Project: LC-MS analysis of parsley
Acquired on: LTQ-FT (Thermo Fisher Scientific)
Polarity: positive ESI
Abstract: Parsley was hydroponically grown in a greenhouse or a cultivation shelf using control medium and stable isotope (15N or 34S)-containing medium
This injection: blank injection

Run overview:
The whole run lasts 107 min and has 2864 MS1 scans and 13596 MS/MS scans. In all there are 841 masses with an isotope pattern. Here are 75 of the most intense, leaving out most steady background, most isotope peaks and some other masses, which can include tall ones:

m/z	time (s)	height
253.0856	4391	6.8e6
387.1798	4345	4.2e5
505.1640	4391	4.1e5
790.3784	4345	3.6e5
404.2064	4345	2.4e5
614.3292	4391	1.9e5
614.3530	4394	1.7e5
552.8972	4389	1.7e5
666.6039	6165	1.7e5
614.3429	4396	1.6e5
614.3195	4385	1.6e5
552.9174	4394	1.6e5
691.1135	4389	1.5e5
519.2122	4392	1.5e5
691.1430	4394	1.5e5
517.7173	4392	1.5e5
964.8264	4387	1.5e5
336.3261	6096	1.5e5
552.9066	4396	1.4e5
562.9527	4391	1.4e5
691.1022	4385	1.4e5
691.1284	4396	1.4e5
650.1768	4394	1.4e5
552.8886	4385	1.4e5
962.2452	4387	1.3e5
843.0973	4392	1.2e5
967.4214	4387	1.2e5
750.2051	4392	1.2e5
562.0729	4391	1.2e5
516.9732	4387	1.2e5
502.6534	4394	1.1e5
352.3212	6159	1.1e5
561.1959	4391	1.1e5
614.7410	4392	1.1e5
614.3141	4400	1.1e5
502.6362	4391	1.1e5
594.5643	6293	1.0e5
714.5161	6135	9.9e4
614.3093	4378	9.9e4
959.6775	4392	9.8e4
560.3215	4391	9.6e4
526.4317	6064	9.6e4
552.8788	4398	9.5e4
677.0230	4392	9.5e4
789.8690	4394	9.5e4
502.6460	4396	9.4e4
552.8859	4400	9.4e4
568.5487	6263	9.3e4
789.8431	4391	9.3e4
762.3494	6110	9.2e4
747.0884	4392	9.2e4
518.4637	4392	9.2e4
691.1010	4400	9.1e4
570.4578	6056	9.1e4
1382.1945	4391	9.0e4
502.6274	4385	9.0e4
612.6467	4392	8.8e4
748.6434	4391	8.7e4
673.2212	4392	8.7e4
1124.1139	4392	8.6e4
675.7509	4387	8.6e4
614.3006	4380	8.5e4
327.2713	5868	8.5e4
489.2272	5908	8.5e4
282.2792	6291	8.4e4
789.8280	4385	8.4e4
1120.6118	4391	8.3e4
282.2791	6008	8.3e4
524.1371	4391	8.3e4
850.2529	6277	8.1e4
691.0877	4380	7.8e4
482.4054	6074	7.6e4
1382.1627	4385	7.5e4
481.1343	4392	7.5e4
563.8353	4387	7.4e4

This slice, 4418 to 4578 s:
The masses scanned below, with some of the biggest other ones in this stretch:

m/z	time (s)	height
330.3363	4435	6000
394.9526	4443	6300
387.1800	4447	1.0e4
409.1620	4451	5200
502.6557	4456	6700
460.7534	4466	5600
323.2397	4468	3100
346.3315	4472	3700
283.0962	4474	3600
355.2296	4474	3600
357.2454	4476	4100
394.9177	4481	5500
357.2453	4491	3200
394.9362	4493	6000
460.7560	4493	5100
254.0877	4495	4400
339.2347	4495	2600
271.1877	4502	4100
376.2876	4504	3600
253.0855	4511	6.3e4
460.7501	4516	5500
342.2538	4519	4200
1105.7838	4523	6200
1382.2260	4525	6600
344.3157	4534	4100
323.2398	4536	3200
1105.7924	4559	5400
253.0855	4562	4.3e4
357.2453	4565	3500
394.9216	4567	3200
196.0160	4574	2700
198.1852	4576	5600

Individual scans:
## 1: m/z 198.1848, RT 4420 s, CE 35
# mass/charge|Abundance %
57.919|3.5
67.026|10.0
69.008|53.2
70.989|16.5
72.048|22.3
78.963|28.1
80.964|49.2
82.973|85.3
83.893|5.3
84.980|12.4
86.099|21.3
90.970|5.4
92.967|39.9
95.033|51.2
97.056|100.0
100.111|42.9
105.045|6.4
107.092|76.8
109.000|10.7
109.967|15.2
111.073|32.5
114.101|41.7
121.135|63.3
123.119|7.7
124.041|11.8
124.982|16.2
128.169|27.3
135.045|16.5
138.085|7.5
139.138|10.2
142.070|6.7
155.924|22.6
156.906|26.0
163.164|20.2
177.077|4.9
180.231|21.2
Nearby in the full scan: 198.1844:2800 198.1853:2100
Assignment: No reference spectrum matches. Formula: undetermined.

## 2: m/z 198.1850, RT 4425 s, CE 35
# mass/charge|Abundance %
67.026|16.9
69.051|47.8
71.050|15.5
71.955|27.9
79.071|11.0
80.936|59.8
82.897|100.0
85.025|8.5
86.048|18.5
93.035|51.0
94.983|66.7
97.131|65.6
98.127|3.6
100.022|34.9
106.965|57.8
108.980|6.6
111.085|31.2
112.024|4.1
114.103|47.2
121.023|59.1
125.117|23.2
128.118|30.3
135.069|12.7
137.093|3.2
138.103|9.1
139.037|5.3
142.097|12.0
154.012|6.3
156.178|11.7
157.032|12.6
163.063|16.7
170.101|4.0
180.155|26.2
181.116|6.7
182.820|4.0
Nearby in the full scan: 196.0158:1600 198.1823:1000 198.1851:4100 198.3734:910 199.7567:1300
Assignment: Tentative composition C12H24NO+. This scan alone may not settle the call. Some main peaks are unassigned, so the spectrum may be mixed.

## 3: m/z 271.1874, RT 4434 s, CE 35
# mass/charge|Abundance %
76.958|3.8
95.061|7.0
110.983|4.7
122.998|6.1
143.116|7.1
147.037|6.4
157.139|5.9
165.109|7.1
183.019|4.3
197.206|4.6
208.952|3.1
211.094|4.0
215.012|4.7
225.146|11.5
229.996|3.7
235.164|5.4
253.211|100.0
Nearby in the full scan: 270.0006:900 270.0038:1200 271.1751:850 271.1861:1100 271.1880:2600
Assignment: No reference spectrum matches. Formula: undetermined. Losses from the precursor: C2H6O to 225.146.

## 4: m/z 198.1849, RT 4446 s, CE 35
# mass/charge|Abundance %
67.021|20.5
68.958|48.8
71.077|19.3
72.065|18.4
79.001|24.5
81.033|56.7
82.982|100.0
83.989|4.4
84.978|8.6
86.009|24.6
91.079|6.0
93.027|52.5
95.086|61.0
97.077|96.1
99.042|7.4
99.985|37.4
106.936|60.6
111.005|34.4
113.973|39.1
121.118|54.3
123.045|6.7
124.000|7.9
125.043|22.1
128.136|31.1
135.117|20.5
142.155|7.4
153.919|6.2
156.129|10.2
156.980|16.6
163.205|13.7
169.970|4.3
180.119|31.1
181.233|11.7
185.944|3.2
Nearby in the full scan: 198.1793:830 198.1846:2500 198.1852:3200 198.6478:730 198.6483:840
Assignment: Tentative composition C12H24NO+. This scan alone may not settle the call. Some main peaks are unassigned, so the spectrum may be mixed. The spectrum may be mixed.

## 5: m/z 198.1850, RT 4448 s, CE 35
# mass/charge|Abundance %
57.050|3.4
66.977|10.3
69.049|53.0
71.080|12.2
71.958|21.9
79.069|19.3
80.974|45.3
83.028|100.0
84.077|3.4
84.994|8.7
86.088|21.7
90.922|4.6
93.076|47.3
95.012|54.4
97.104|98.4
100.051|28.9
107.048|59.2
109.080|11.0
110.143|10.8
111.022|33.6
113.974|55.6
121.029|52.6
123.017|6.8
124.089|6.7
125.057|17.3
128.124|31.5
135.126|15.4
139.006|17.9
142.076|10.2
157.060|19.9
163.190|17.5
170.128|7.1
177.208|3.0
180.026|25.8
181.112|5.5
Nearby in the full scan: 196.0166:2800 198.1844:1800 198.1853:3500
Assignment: Tentative composition C12H24NO+. Some main peaks are unassigned, so the spectrum may be mixed.

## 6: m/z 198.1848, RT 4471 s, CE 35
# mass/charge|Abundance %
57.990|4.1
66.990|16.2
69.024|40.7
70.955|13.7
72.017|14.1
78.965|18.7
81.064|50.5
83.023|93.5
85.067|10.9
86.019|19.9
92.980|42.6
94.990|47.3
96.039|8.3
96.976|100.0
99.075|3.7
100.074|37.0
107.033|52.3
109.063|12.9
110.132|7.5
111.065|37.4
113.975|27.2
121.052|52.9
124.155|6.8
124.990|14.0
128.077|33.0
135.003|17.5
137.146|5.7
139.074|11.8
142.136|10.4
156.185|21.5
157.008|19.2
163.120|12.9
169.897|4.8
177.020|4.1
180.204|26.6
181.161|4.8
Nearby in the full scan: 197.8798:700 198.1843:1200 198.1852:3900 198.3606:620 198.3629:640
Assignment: Tentative composition C12H24NO+. Some main peaks are unassigned, so the spectrum may be mixed.

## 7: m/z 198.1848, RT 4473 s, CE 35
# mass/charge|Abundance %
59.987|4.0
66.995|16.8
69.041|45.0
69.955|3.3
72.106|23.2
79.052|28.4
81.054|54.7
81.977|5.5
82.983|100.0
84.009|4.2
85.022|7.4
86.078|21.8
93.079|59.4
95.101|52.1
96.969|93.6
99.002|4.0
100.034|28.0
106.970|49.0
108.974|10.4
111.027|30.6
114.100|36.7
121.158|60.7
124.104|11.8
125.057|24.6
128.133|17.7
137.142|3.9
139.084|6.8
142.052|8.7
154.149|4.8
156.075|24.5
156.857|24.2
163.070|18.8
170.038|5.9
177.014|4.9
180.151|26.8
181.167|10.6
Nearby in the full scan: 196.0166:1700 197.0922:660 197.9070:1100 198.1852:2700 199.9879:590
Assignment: Tentative composition C12H24NO+. Some main peaks are unassigned, so the spectrum may be mixed.

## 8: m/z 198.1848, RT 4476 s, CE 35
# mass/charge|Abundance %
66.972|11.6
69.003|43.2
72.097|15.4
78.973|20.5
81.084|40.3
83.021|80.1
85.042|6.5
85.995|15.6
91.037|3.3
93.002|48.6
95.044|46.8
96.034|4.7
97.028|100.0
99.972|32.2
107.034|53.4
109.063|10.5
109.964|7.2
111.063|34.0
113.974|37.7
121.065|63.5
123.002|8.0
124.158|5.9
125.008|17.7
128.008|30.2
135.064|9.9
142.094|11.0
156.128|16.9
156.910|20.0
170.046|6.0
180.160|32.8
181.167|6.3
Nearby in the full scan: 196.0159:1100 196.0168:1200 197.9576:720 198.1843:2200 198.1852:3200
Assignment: Tentative composition C12H24NO+. Some main peaks are unassigned, so the spectrum may be mixed.

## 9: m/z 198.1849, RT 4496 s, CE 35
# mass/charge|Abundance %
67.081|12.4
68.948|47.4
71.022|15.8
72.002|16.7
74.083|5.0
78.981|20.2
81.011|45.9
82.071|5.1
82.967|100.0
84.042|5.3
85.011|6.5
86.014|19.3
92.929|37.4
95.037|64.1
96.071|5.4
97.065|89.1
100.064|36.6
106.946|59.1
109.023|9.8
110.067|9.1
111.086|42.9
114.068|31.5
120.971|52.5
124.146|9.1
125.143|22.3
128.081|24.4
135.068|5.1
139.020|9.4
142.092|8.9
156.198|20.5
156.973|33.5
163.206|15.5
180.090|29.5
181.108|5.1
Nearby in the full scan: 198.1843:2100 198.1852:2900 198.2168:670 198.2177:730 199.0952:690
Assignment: Tentative composition C12H24NO+. Some main peaks are unassigned, so the spectrum may be mixed. The spectrum may be mixed.

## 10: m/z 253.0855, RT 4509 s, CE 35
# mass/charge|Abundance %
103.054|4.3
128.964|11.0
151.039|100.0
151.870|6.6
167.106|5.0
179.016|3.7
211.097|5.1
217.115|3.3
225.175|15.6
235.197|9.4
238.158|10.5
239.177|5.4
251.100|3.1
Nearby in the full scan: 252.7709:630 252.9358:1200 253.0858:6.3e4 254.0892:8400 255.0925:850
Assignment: Tentative composition C16H13O3+. Confidence 0.54.
Assigned peaks: 103.054 C8H7+ (loss of C8H6O3); 151.039 C8H7O3+ (loss of C8H6)

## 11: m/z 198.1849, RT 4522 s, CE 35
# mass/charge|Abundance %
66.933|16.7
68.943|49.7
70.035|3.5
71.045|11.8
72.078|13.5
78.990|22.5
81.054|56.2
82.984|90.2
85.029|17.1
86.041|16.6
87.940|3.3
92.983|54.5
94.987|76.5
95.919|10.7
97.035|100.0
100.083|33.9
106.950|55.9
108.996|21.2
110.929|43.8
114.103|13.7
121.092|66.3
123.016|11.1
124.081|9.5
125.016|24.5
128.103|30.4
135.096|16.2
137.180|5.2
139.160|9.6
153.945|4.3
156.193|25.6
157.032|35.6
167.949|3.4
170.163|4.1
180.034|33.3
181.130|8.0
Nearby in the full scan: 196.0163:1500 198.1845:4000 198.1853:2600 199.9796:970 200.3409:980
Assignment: Tentative composition C12H24NO+. Some main peaks are unassigned, so the spectrum may be mixed.

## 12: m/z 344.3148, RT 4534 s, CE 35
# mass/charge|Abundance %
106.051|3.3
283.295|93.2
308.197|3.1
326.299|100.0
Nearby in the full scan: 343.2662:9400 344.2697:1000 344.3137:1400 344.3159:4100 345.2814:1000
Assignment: Tentative composition C20H42NO3+. Some main peaks are unassigned, so the spectrum may be mixed.

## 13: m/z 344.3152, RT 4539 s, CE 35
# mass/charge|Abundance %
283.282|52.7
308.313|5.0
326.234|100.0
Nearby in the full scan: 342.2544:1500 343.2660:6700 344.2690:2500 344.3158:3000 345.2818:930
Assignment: Tentative composition C20H42NO3+. Some main peaks are unassigned, so the spectrum may be mixed.

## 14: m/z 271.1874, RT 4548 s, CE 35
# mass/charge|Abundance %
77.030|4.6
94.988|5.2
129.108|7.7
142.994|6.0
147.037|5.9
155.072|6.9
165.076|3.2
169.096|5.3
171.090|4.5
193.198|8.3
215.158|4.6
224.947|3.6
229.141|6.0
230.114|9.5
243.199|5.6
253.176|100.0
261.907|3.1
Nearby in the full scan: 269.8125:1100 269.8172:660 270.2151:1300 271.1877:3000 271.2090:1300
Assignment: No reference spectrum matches. Formula: undetermined. Losses from the precursor: H2O to 253.176.

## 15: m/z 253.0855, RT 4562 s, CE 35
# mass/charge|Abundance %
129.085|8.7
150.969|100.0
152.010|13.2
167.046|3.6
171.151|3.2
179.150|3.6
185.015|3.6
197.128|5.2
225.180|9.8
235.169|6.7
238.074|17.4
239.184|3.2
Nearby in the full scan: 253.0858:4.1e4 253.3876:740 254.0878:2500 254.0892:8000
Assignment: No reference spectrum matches. Formula candidates: C8H17N2O5S+ 0.15.

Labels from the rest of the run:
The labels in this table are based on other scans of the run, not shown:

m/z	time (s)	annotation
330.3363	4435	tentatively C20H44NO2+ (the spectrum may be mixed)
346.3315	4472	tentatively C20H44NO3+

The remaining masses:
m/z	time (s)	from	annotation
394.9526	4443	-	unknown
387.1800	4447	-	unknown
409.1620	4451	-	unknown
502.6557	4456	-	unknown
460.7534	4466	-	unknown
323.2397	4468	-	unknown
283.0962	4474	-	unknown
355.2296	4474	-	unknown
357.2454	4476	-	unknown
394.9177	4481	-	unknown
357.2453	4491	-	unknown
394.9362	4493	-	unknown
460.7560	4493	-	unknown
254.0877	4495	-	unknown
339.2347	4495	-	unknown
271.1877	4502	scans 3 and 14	unknown
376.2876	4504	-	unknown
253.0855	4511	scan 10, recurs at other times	tentatively C16H13O3+ (perhaps background, or a peak's tail)
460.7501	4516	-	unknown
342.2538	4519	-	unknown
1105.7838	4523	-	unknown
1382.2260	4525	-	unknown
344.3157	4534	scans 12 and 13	tentatively C20H42NO3+ (the spectrum may be mixed)
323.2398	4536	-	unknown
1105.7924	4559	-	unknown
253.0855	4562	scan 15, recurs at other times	unknown (perhaps background, or a peak's tail)
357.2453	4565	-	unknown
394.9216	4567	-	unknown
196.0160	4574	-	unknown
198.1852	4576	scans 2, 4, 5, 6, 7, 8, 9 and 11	tentatively C12H24NO+ (the spectrum may be mixed)